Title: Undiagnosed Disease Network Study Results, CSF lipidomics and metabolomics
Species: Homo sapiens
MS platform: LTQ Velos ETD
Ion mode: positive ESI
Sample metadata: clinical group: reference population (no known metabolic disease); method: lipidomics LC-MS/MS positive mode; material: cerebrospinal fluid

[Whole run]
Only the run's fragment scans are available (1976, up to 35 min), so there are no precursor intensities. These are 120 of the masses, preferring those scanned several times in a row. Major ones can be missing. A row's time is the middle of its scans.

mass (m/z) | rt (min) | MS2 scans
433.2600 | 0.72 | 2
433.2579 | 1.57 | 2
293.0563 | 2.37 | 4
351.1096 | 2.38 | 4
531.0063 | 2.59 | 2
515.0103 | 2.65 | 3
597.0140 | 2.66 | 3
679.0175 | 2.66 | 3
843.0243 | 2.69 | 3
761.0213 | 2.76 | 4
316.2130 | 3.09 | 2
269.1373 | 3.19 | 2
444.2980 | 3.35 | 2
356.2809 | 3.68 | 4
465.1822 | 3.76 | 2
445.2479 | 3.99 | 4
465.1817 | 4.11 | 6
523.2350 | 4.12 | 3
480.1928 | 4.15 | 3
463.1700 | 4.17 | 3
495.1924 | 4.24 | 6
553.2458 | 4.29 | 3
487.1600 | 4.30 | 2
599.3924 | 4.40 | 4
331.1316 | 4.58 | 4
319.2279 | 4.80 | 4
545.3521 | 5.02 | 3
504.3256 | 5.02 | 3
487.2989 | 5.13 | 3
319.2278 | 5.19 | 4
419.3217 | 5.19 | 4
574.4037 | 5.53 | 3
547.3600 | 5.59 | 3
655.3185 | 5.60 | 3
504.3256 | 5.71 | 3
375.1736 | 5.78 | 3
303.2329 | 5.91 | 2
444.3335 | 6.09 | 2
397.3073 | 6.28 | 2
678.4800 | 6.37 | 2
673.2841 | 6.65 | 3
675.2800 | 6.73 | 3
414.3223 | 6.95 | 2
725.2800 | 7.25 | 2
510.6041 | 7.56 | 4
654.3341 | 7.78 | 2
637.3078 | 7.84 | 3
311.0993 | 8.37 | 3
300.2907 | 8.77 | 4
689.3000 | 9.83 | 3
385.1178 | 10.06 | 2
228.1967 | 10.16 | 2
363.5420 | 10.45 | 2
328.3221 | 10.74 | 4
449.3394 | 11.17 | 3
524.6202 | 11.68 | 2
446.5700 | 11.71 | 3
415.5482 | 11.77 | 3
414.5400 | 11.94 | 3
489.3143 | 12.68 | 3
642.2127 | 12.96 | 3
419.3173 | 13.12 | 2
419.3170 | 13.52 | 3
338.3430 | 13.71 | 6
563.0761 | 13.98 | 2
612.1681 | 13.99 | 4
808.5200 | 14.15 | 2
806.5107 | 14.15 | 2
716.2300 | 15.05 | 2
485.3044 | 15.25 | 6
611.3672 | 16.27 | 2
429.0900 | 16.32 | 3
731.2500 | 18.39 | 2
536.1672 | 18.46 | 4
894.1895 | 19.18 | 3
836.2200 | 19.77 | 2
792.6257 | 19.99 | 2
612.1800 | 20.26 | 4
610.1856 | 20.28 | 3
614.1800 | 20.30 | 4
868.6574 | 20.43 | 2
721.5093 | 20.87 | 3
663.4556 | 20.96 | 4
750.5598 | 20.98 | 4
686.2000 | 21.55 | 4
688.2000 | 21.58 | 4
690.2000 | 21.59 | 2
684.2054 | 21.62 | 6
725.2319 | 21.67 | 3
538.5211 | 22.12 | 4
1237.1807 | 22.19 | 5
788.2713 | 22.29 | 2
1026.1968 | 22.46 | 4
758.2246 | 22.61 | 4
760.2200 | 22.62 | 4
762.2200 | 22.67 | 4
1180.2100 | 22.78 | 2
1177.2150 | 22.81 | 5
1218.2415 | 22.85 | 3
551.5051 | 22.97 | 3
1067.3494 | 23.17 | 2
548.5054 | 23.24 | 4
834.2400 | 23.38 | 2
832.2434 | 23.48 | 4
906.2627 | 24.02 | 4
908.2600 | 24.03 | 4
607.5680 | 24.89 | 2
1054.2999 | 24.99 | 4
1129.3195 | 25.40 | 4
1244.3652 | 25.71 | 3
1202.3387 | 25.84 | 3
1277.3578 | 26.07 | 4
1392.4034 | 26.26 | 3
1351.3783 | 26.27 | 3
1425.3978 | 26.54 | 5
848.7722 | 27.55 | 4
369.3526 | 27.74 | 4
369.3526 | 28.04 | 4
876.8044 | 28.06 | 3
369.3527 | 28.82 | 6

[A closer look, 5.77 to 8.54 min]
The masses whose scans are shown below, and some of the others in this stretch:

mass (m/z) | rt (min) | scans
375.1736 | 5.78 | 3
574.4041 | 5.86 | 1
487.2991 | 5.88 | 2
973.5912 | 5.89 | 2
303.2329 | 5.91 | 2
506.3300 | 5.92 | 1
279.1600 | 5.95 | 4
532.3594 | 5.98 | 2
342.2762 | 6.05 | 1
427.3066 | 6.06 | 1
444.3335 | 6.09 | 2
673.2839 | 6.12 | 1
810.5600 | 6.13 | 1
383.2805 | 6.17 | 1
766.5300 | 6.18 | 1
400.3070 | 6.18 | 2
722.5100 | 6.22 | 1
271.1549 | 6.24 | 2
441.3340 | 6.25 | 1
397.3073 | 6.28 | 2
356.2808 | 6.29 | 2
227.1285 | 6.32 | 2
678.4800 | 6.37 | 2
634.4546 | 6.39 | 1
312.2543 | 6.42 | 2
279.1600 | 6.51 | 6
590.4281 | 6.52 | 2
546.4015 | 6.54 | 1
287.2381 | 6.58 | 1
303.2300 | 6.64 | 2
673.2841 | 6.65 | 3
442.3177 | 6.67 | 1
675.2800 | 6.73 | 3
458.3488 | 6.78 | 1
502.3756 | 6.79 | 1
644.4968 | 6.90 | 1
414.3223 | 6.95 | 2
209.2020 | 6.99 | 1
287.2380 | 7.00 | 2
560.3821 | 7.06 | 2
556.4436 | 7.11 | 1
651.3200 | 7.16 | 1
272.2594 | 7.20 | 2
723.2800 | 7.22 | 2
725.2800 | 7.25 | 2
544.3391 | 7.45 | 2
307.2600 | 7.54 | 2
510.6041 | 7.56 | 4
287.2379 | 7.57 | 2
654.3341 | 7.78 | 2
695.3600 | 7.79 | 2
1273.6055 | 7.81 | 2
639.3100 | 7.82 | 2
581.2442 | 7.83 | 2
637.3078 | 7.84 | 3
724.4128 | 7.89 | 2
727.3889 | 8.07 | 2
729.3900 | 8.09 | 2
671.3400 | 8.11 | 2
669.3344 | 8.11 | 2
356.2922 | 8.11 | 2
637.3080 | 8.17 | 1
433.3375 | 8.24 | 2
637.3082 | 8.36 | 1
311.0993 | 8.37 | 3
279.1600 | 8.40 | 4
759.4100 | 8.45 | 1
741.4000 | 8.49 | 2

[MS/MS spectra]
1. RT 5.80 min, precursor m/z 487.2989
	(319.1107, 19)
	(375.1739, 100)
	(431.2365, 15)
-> Tentatively CC(C)(C)c1cc2c(c(C(C)(C)C)c1)OP(=O)(O)Oc1c(cc(C(C)(C)C)cc1C(C)(C)C)C2 (C29H43O4P, [M+H]+). (p = 0.54). Likely class: Organic phosphoric acids and derivatives.
Chance of each structure for C29H43O4P [M+H]+:
- CC(C)(C)c1cc2c(c(C(C)(C)C)c1)OP(=O)(O)Oc1c(cc(C(C)(C)C)cc1C(C)(C)C)C2, p=0.54
- CC(C)(C)c1ccc2c(C(C)(C)C)c1Cc1c(C(C)(C)C)ccc(c1C(C)(C)C)OP(=O)(O)O2, p=0.04
- COP1(=O)Oc2c(cc(C(C)(C)C)cc2C(C)(C)C)-c2cc(C(C)(C)C)cc(C(C)(C)C)c2O1, p=0.04
- CC(C)(C)c1cc2c(c(C(C)(C)C)c1)Cc1c(cc(C(C)(C)C)cc1C(C)(C)C)OP(=O)(O)O2, p=0.04
- other, p=0.34
Assigned peaks:
- m/z 319.1107 C17H20O4P+ loss of C12H24
- m/z 375.1739 C21H28O4P+ loss of C8H16
- m/z 431.2365 C25H36O4P+ loss of C4H8

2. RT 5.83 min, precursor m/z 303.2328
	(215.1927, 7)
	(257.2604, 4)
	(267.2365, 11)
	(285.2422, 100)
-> Ion formula probably C20H31O2+. This scan alone may not settle the call. Much of the strong signal is not assigned to this ion.

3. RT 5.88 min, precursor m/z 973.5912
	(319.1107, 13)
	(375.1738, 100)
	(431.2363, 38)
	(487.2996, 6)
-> Comes out with scan 1, and the two masses fit one molecule, C29H43O4P, as [M+H]+ there and [2M+H]+ here. So this ion is probably C58H87O8P2+.
Assigned peaks:
- m/z 319.1107 C17H20O4P+

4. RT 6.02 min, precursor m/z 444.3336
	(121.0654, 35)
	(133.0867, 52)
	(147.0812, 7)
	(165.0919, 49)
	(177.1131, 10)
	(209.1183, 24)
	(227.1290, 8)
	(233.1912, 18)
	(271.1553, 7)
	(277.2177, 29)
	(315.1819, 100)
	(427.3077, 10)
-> The ion is C24H46NO6+. (p = 1.00).
Assigned peaks:
- m/z 121.0654 C8H9O+
- m/z 147.0812 C10H11O+
- m/z 165.0919 C10H13O2+
- m/z 209.1183 C12H17O3+
- m/z 227.1290 C12H19O4+
- m/z 233.1912 C16H25O+
- m/z 271.1553 C14H23O5+ loss of C10H23NO
- m/z 427.3077 C24H43O6+ loss of NH3

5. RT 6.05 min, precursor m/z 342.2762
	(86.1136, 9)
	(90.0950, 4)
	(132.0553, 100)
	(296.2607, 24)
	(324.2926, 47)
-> C18H36N3O3+; most likely C18H35N3O3 as [M+H]+. No structure assigned. (p = 0.93). Likely class: Carboxylic acids and derivatives. This scan alone may not settle the call.
Chance of each structure for C18H35N3O3 [M+H]+:
- 2-[methyl-(N-tetradecanoylcarbamimidoyl)amino]acetic acid, CCCCCCCCCCCCCC(=O)N=C(N)N(C)CC(=O)O, p=0.20
- other, p=0.80
Assigned peaks:
- m/z 132.0553 C7H6N3+

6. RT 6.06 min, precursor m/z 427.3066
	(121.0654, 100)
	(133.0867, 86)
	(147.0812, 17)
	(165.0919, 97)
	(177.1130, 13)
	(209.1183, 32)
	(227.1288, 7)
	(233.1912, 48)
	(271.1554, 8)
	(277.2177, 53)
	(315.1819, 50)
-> Tentatively CC(C)(C)CC(C)(C)c1ccc(OCCOCCOCCOCCOCCO)cc1 (C24H42O6, [M+H]+). (p = 0.69).
Chance of each structure for C24H42O6 [M+H]+:
- CC(C)(C)CC(C)(C)c1ccc(OCCOCCOCCOCCOCCO)cc1, p=0.69
- CCCCCC(C)(C)c1ccc(OCCOCCOCCOCCOCCO)cc1, p=0.04
- other, p=0.27
Assigned peaks:
- m/z 121.0654 C8H9O+
- m/z 147.0812 C10H11O+
- m/z 165.0919 C10H13O2+
- m/z 209.1183 C12H17O3+
- m/z 227.1288 C12H19O4+
- m/z 233.1912 C16H25O+ loss of C8H18O5
- m/z 271.1554 C14H23O5+ loss of C10H20O
- m/z 315.1819 C16H27O6+ loss of C8H16

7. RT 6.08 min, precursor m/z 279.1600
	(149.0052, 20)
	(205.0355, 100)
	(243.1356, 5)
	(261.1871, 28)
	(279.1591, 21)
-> The ion is C16H23O4+. This scan alone may not settle the call. Much of the strong signal is not assigned to this ion.

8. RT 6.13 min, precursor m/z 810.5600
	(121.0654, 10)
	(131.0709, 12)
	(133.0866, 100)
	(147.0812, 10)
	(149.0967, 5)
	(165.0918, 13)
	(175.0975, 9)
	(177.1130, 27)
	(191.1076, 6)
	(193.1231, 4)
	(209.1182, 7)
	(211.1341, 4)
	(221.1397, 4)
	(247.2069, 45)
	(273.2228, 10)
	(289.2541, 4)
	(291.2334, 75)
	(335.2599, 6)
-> Tentatively CCCCCCCCCc1ccc(OCCOCCOCCOCCOCCOCCOCCOCCOCCOCCOCCOCCOCCO)cc1 or a related isomer (C41H76O14, [M+NH4]+). (p = 0.53). Likely class: Phenol ethers.
Chance of each structure for C41H76O14 [M+NH4]+:
- CCCCCCCCCc1ccc(OCCOCCOCCOCCOCCOCCOCCOCCOCCOCCOCCOCCOCCO)cc1, p=0.38
- CCC(C)CCC(CC)c1ccc(OCCOCCOCCOCCOCCOCCOCCOCCOCCOCCOCCOCCOCCO)cc1, p=0.06
- CCCCCCC(C)(C)c1ccc(OCCOCCOCCOCCOCCOCCOCCOCCOCCOCCOCCOCCOCCO)cc1, p=0.05
- CCCCCC(C)(CC)c1ccc(OCCOCCOCCOCCOCCOCCOCCOCCOCCOCCOCCOCCOCCO)cc1, p=0.04
- other, p=0.47
Assigned peaks:
- m/z 121.0654 C8H9O+
- m/z 131.0709 C6H11O3+
- m/z 133.0866 C6H13O3+
- m/z 147.0812 C10H11O+
- m/z 149.0967 C10H13O+
- m/z 165.0918 C10H13O2+
- m/z 175.0975 C8H15O4+
- m/z 177.1130 C8H17O4+
- m/z 191.1076 C12H15O2+
- m/z 193.1231 C12H17O2+
- m/z 209.1182 C12H17O3+
- m/z 247.2069 C17H27O+
- m/z 289.2541 C20H33O+
- m/z 291.2334 C19H31O2+
- m/z 335.2599 C21H35O3+

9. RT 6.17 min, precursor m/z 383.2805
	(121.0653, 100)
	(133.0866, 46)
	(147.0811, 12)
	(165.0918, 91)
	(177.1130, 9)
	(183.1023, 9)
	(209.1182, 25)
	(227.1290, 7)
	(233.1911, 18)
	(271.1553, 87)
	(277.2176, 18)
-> Likely Triton X-45(n=4), CC(C)(C)CC(C)(C)c1ccc(OCCOCCOCCOCCO)cc1 (C22H38O5, [M+H]+). (p = 0.75). Likely class: Benzene and substituted derivatives.
Chance of each structure for C22H38O5 [M+H]+:
- Triton X-45(n=4), CC(C)(C)CC(C)(C)c1ccc(OCCOCCOCCOCCO)cc1, p=0.75
- other, p=0.25
Assigned peaks:
- m/z 121.0653 C8H9O+
- m/z 147.0811 C10H11O+
- m/z 165.0918 C10H13O2+
- m/z 183.1023 C10H15O3+
- m/z 209.1182 C12H17O3+ loss of C10H22O2
- m/z 227.1290 C12H19O4+ loss of C10H20O
- m/z 233.1911 C16H25O+ loss of C6H14O4
- m/z 271.1553 C14H23O5+ loss of C8H16
- m/z 277.2176 C18H29O2+ loss of C4H10O3

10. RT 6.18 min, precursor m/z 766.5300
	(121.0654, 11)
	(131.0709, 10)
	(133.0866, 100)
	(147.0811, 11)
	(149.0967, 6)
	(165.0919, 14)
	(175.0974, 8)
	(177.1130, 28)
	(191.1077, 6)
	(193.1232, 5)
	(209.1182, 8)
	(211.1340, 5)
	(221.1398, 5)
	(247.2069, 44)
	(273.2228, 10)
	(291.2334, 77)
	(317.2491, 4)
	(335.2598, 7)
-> Tentatively CCCCCCCCCc1ccc(OCCOCCOCCOCCOCCOCCOCCOCCOCCOCCOCCOCCO)cc1 or a related isomer (C39H72O13, [M+NH4]+). (p = 0.53).
Chance of each structure for C39H72O13 [M+NH4]+:
- CCCCCCCCCc1ccc(OCCOCCOCCOCCOCCOCCOCCOCCOCCOCCOCCOCCO)cc1, p=0.36
- CCC(C)CCC(CC)c1ccc(OCCOCCOCCOCCOCCOCCOCCOCCOCCOCCOCCOCCO)cc1, p=0.04
- CCCCCCC(C)(C)c1ccc(OCCOCCOCCOCCOCCOCCOCCOCCOCCOCCOCCOCCO)cc1, p=0.03
- other, p=0.57
Assigned peaks:
- m/z 121.0654 C8H9O+
- m/z 131.0709 C6H11O3+
- m/z 133.0866 C6H13O3+
- m/z 147.0811 C10H11O+
- m/z 149.0967 C10H13O+
- m/z 165.0919 C10H13O2+
- m/z 175.0974 C8H15O4+
- m/z 177.1130 C8H17O4+
- m/z 191.1077 C12H15O2+
- m/z 193.1232 C12H17O2+
- m/z 209.1182 C12H17O3+
- m/z 211.1340 C12H19O3+
- m/z 247.2069 C17H27O+
- m/z 291.2334 C19H31O2+
- m/z 317.2491 C21H33O2+
- m/z 335.2598 C21H35O3+

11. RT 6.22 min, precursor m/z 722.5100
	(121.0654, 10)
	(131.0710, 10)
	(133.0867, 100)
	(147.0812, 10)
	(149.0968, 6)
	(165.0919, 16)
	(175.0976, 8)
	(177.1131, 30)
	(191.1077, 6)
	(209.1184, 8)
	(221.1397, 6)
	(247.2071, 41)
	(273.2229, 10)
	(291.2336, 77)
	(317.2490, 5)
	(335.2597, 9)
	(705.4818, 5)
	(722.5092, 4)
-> Tentatively CCCCCCCCCc1ccc(OCCOCCOCCOCCOCCOCCOCCOCCOCCOCCOCCO)cc1 or a related isomer (C37H68O12, [M+NH4]+). (p = 0.53).
Chance of each structure for C37H68O12 [M+NH4]+:
- CCCCCCCCCc1ccc(OCCOCCOCCOCCOCCOCCOCCOCCOCCOCCOCCO)cc1, p=0.39
- CCCCCCC(C)(C)c1ccc(OCCOCCOCCOCCOCCOCCOCCOCCOCCOCCOCCO)cc1, p=0.05
- CCC(C)CCC(CC)c1ccc(OCCOCCOCCOCCOCCOCCOCCOCCOCCOCCOCCO)cc1, p=0.05
- CCCCCC(C)(CC)c1ccc(OCCOCCOCCOCCOCCOCCOCCOCCOCCOCCOCCO)cc1, p=0.04
- other, p=0.47
Assigned peaks:
- m/z 121.0654 C8H9O+
- m/z 131.0710 C6H11O3+
- m/z 133.0867 C6H13O3+
- m/z 147.0812 C10H11O+
- m/z 149.0968 C10H13O+
- m/z 165.0919 C10H13O2+
- m/z 175.0976 C8H15O4+
- m/z 177.1131 C8H17O4+
- m/z 191.1077 C12H15O2+
- m/z 209.1184 C12H17O3+
- m/z 317.2490 C21H33O2+
- m/z 335.2597 C21H35O3+
- m/z 705.4818 C37H69O12+ loss of NH3
- m/z 722.5092 C37H72NO12+ (precursor)

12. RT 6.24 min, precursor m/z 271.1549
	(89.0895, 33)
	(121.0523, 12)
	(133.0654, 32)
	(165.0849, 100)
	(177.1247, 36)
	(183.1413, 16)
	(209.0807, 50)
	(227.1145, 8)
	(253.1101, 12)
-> The ion is C14H23O5+. This scan alone may not settle the call. Much of the strong signal is not assigned to this ion.

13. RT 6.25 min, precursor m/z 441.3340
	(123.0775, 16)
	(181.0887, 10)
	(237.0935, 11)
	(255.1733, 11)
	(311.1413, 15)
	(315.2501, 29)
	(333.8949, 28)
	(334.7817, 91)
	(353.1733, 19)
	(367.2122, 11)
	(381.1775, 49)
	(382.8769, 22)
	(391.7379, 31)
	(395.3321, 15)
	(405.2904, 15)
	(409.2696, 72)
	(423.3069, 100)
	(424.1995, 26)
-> The ion is C24H45N2O5+. Another ion of the same compound would help confirm this. Much of the strong signal is not assigned to this ion.

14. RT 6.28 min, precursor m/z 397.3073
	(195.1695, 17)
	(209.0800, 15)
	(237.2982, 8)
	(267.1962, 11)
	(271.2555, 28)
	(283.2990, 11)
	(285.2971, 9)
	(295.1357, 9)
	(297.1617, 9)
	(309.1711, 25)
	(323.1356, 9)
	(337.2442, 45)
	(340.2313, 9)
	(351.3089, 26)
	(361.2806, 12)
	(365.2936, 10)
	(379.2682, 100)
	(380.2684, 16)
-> The ion is C22H41N2O4+. Another ion of the same compound would help confirm this.

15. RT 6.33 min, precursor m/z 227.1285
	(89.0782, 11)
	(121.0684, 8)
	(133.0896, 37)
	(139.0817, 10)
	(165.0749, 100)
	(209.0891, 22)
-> The ion is C12H19O4+. This scan alone may not settle the call. Much of the strong signal is not assigned to this ion.

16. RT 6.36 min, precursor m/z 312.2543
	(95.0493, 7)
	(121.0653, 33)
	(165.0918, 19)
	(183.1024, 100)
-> Tentatively NP-40, CC(C)(C)CC(C)(C)c1ccc(OCCOCCO)cc1 (C18H30O3, [M+NH4]+). (p = 0.50).
Chance of each structure for C18H30O3 [M+NH4]+:
- NP-40, CC(C)(C)CC(C)(C)c1ccc(OCCOCCO)cc1, p=0.50
- other, p=0.50
Assigned peaks:
- m/z 95.0493 C6H7O+
- m/z 121.0653 C8H9O+
- m/z 165.0918 C10H13O2+
- m/z 183.1024 C10H15O3+ loss of C8H19N

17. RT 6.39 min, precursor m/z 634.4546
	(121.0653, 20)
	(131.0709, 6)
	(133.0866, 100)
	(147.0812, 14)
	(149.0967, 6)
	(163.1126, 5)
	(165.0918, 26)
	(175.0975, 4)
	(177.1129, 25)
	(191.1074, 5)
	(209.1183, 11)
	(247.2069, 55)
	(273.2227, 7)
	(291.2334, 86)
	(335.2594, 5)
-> Tentatively Nonoxynol-9, CCCCCCCCCc1ccc(OCCOCCOCCOCCOCCOCCOCCOCCOCCO)cc1 (C33H60O10, [M+NH4]+). (p = 0.52).
Chance of each structure for C33H60O10 [M+NH4]+:
- Nonoxynol-9, CCCCCCCCCc1ccc(OCCOCCOCCOCCOCCOCCOCCOCCOCCO)cc1, p=0.52
- CCC(C)CCC(CC)c1ccc(OCCOCCOCCOCCOCCOCCOCCOCCOCCO)cc1, p=0.07
- CCC(C)CC(C)(CC)c1ccc(OCCOCCOCCOCCOCCOCCOCCOCCOCCO)cc1, p=0.06
- CCCCCCC(C)(C)c1ccc(OCCOCCOCCOCCOCCOCCOCCOCCOCCO)cc1, p=0.05
- other, p=0.30
Assigned peaks:
- m/z 121.0653 C8H9O+
- m/z 131.0709 C6H11O3+
- m/z 133.0866 C6H13O3+
- m/z 147.0812 C10H11O+
- m/z 149.0967 C10H13O+
- m/z 163.1126 C11H15O+
- m/z 165.0918 C10H13O2+
- m/z 175.0975 C8H15O4+
- m/z 177.1129 C8H17O4+
- m/z 191.1074 C12H15O2+
- m/z 209.1183 C12H17O3+
- m/z 247.2069 C17H27O+
- m/z 273.2227 C19H29O+
- m/z 291.2334 C19H31O2+
- m/z 335.2594 C21H35O3+

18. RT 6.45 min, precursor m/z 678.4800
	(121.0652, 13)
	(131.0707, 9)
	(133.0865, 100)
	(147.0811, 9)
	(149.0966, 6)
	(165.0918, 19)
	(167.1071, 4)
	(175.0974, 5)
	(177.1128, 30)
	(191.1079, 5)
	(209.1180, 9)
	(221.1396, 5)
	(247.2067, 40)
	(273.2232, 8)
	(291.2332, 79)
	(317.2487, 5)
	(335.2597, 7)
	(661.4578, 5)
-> Tentatively CCCCCCCCCc1ccc(OCCOCCOCCOCCOCCOCCOCCOCCOCCOCCO)cc1 or a related isomer (C35H64O11, [M+NH4]+). (p = 0.53).
Chance of each structure for C35H64O11 [M+NH4]+:
- CCCCCCCCCc1ccc(OCCOCCOCCOCCOCCOCCOCCOCCOCCOCCO)cc1, p=0.34
- CC(C)CC(C)CC(C)c1ccc(OCCOCCOCCOCCOCCOCCOCCOCCOCCOCCO)cc1, p=0.06
- CCC(C)CCC(CC)c1ccc(OCCOCCOCCOCCOCCOCCOCCOCCOCCOCCO)cc1, p=0.06
- CCCCCCC(C)(C)c1ccc(OCCOCCOCCOCCOCCOCCOCCOCCOCCOCCO)cc1, p=0.04
- CC(C)CCCCCCc1ccc(OCCOCCOCCOCCOCCOCCOCCOCCOCCOCCO)cc1, p=0.03
- other, p=0.47
Assigned peaks:
- m/z 121.0652 C8H9O+
- m/z 131.0707 C6H11O3+
- m/z 133.0865 C6H13O3+
- m/z 147.0811 C10H11O+
- m/z 149.0966 C10H13O+
- m/z 165.0918 C10H13O2+
- m/z 167.1071 C10H15O2+
- m/z 175.0974 C8H15O4+
- m/z 177.1128 C8H17O4+
- m/z 209.1180 C12H17O3+
- m/z 221.1396 C10H21O5+
- m/z 247.2067 C17H27O+
- m/z 291.2332 C19H31O2+
- m/z 317.2487 C21H33O2+
- m/z 335.2597 C21H35O3+

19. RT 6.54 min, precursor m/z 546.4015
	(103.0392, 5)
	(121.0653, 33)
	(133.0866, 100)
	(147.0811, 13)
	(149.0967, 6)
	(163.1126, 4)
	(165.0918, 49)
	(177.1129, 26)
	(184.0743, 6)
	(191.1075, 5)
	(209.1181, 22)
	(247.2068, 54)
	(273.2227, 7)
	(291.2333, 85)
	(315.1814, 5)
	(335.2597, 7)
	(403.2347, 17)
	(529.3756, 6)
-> Tentatively CCCCCCCCCc1ccc(OCCOCCOCCOCCOCCOCCOCCO)cc1 or a related isomer (C29H52O8, [M+NH4]+). (p = 0.51).
Chance of each structure for C29H52O8 [M+NH4]+:
- CCCCCCCCCc1ccc(OCCOCCOCCOCCOCCOCCOCCO)cc1, p=0.21
- CCCCCCC(C)(C)c1ccc(OCCOCCOCCOCCOCCOCCOCCO)cc1, p=0.17
- other, p=0.62
Assigned peaks:
- m/z 103.0392 C4H7O3+
- m/z 121.0653 C8H9O+
- m/z 147.0811 C10H11O+
- m/z 149.0967 C10H13O+
- m/z 163.1126 C11H15O+
- m/z 165.0918 C10H13O2+
- m/z 191.1075 C12H15O2+
- m/z 209.1181 C12H17O3+
- m/z 247.2068 C17H27O+
- m/z 273.2227 C19H29O+
- m/z 291.2333 C19H31O2+
- m/z 315.1814 C16H27O6+
- m/z 403.2347 C20H35O8+ loss of C9H21N
- m/z 529.3756 C29H53O8+ loss of NH3

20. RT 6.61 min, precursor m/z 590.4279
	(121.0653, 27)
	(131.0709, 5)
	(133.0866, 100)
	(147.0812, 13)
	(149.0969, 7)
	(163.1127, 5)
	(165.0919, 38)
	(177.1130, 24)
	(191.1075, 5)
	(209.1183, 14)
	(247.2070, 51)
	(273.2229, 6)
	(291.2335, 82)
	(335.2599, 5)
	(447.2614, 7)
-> Tentatively CCCCCCCCCc1ccc(OCCOCCOCCOCCOCCOCCOCCOCCO)cc1 or a related isomer (C31H56O9, [M+NH4]+). (p = 0.52).
Chance of each structure for C31H56O9 [M+NH4]+:
- CCCCCCCCCc1ccc(OCCOCCOCCOCCOCCOCCOCCOCCO)cc1, p=0.32
- CCCCCCC(C)(C)c1ccc(OCCOCCOCCOCCOCCOCCOCCOCCO)cc1, p=0.06
- CCC(C)CCC(CC)c1ccc(OCCOCCOCCOCCOCCOCCOCCOCCO)cc1, p=0.04
- CCCCC(CCCC)c1ccc(OCCOCCOCCOCCOCCOCCOCCOCCO)cc1, p=0.04
- CCCCCC(C)(CC)c1ccc(OCCOCCOCCOCCOCCOCCOCCOCCO)cc1, p=0.03
- other, p=0.51
Assigned peaks:
- m/z 121.0653 C8H9O+
- m/z 131.0709 C6H11O3+
- m/z 147.0812 C10H11O+
- m/z 149.0969 C10H13O+
- m/z 163.1127 C11H15O+
- m/z 165.0919 C10H13O2+
- m/z 191.1075 C12H15O2+
- m/z 209.1183 C12H17O3+

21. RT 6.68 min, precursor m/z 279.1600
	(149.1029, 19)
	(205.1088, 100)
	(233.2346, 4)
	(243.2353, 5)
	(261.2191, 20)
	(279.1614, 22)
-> The ion is C16H23O4+. This scan alone may not settle the call. Much of the strong signal is not assigned to this ion.

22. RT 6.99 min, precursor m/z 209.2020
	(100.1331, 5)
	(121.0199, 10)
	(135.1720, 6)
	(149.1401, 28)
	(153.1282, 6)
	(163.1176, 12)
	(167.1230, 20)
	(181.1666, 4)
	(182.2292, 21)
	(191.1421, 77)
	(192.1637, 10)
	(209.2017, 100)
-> Not annotated.

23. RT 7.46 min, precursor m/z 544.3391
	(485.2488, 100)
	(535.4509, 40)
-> The ion is C26H52NNaO7P+. This scan alone may not settle the call.

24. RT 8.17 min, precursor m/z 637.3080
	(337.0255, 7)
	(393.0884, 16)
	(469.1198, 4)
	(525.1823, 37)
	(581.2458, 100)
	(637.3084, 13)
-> Ion formula probably C33H51O8P2+. Another ion of the same compound would help confirm this. (p = 0.67).
Assigned peaks:
- m/z 337.0255 C18H10O5P+
- m/z 469.1198 C21H27O8P2+ loss of C12H24
- m/z 525.1823 C25H35O8P2+ loss of C8H16
- m/z 581.2458 C29H43O8P2+ loss of C4H8
- m/z 637.3084 C33H51O8P2+ (precursor)

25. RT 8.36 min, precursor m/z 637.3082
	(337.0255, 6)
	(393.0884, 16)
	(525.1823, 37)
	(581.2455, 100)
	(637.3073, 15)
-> Neutral losses: C4H8 to 581.2455. Ranked ion formulas (unconfirmed): C29H49O15+, score 0.88. Under C29H49O15+: assigned ions: 581.2455 C25H41O15+, 525.1823 C21H33O15+, 393.0884 C11H21O15+.

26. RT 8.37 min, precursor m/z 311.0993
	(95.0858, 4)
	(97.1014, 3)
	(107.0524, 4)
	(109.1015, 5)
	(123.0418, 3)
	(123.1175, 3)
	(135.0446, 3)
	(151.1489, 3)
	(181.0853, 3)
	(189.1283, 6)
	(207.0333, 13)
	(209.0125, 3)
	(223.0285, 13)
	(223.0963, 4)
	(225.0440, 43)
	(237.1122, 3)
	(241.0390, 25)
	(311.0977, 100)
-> Likely siloxane background ion. (p = 0.95)

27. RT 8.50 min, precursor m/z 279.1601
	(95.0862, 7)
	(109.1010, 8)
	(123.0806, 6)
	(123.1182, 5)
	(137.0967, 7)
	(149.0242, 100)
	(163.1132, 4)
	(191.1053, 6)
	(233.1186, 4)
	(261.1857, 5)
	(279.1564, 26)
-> C16H23O4+; most likely C16H22O4 as [M+H]+. No structure assigned. (p = 0.93).
Assigned peaks:
- m/z 95.0862 C7H11+ loss of C9H12O4
- m/z 109.1010 C8H13+ loss of C8H10O4
- m/z 123.0806 C8H11O+ loss of C8H12O3
- m/z 137.0967 C9H13O+ loss of C7H10O3
- m/z 149.0242 C8H5O3+ loss of C8H18O
- m/z 279.1564 C16H23O4+ (precursor)

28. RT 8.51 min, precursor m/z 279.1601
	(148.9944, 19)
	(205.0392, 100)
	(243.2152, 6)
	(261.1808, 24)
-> The ion is C16H23O4+. This scan alone may not settle the call. Much of the strong signal is not assigned to this ion.

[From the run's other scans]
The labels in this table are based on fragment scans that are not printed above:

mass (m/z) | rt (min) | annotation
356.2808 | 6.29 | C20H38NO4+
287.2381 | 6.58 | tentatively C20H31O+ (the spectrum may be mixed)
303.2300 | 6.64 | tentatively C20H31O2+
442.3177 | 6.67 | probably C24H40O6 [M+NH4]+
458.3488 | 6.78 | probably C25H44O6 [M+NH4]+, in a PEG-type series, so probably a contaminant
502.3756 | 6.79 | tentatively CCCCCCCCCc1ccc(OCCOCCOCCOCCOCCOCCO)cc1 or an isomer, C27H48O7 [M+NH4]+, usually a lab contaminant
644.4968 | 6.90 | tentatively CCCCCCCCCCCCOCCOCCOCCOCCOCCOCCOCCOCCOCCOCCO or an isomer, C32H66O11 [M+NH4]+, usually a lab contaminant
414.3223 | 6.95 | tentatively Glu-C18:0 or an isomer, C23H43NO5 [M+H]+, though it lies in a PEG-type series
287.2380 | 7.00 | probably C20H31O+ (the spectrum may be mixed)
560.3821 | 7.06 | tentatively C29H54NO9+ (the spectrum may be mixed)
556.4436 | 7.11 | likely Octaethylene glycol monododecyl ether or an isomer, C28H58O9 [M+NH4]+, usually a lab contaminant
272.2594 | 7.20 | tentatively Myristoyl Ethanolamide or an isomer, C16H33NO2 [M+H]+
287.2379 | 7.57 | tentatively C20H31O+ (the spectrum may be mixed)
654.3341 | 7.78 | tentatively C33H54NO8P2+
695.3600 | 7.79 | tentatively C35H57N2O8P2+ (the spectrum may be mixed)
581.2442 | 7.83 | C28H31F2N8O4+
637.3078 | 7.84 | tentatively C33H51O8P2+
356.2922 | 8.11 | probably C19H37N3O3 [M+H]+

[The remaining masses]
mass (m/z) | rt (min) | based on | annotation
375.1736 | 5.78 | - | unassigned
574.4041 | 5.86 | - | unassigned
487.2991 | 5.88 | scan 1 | tentatively CC(C)(C)c1cc2c(c(C(C)(C)C)c1)OP(=O)(O)Oc1c(cc(C(C)(C)C)cc1C(C)(C)C)C2, C29H43O4P [M+H]+, usually a lab contaminant
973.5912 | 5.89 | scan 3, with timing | probably [2M+H]+ of the molecule that gives 487.2991 (C29H43O4P), usually a lab contaminant
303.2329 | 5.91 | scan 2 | tentatively C20H31O2+ (the spectrum may be mixed)
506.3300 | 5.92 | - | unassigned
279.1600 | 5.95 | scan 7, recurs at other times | probably C16H23O4+ (the spectrum may be mixed) (perhaps background, or a peak's tail)
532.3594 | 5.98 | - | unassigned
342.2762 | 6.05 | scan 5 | probably C18H35N3O3 [M+H]+
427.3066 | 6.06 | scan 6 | tentatively CC(C)(C)CC(C)(C)c1ccc(OCCOCCOCCOCCOCCO)cc1, C24H42O6 [M+H]+, usually a lab contaminant
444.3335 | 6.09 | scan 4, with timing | probably [M+NH4]+ of the molecule that gives 427.3066 (tentatively CC(C)(C)CC(C)(C)c1ccc(OCCOCCOCCOCCOCCO)cc1), usually a lab contaminant
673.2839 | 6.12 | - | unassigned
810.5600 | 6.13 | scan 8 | tentatively CCCCCCCCCc1ccc(OCCOCCOCCOCCOCCOCCOCCOCCOCCOCCOCCOCCOCCO)cc1 or an isomer, C41H76O14 [M+NH4]+, usually a lab contaminant
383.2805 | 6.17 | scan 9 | likely Triton X-45(n=4), C22H38O5 [M+H]+, usually a lab contaminant
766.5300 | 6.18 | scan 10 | tentatively CCCCCCCCCc1ccc(OCCOCCOCCOCCOCCOCCOCCOCCOCCOCCOCCOCCO)cc1 or an isomer, C39H72O13 [M+NH4]+, usually a lab contaminant
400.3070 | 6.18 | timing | probably [M+NH4]+ of the molecule that gives 383.2805 (likely Triton X-45(n=4)), usually a lab contaminant
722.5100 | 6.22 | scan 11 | tentatively CCCCCCCCCc1ccc(OCCOCCOCCOCCOCCOCCOCCOCCOCCOCCOCCO)cc1 or an isomer, C37H68O12 [M+NH4]+, usually a lab contaminant
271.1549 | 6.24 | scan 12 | probably C14H23O5+ (the spectrum may be mixed)
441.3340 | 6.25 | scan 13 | probably C24H45N2O5+ (the spectrum may be mixed)
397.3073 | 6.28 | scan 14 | probably C22H41N2O4+
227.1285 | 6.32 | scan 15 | probably C12H19O4+ (the spectrum may be mixed)
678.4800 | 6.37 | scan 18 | tentatively CCCCCCCCCc1ccc(OCCOCCOCCOCCOCCOCCOCCOCCOCCOCCO)cc1 or an isomer, C35H64O11 [M+NH4]+, usually a lab contaminant
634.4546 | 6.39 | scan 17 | tentatively Nonoxynol-9, C33H60O10 [M+NH4]+, usually a lab contaminant
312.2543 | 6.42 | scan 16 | tentatively NP-40, C18H30O3 [M+NH4]+, usually a lab contaminant
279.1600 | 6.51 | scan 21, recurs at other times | probably C16H23O4+ (the spectrum may be mixed) (perhaps background, or a peak's tail)
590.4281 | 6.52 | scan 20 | tentatively CCCCCCCCCc1ccc(OCCOCCOCCOCCOCCOCCOCCOCCO)cc1 or an isomer, C31H56O9 [M+NH4]+, usually a lab contaminant
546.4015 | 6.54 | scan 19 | tentatively CCCCCCCCCc1ccc(OCCOCCOCCOCCOCCOCCOCCO)cc1 or an isomer, C29H52O8 [M+NH4]+, usually a lab contaminant
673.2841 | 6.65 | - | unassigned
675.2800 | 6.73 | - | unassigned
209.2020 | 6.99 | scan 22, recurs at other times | unassigned (perhaps background, or a peak's tail)
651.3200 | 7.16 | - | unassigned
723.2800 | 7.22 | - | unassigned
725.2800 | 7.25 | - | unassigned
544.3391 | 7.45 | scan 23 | probably C26H52NNaO7P+
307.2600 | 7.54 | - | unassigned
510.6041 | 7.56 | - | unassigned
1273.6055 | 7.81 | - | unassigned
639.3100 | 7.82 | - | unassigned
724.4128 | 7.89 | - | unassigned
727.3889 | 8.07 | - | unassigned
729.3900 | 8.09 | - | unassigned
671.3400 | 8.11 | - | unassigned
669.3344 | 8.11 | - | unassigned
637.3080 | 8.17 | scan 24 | tentatively C33H51O8P2+
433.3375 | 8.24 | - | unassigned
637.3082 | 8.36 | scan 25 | unassigned
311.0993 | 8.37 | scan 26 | probably a siloxane background ion
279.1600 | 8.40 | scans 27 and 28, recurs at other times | probably C16H22O4 [M+H]+ (perhaps background, or a peak's tail)
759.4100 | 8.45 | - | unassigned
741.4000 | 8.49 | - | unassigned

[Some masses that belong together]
- At 5.88 min, 2 masses probably come from one molecule, tentatively CC(C)(C)c1cc2c(c(C(C)(C)C)c1)OP(=O)(O)Oc1c(cc(C(C)(C)C)cc1C(C)(C)C)C2 (C29H43O4P), usually a lab contaminant: 487.2991 [M+H]+ and 973.5912 [2M+H]+.
- At 6.06 min, 2 masses probably come from one molecule, tentatively CC(C)(C)CC(C)(C)c1ccc(OCCOCCOCCOCCOCCO)cc1 (C24H42O6), usually a lab contaminant: 427.3066 [M+H]+ and 444.3335 [M+NH4]+.
- At 6.17 min, 2 masses probably come from one molecule, likely Triton X-45(n=4) (C22H38O5), usually a lab contaminant: 383.2805 [M+H]+ and 400.3070 [M+NH4]+.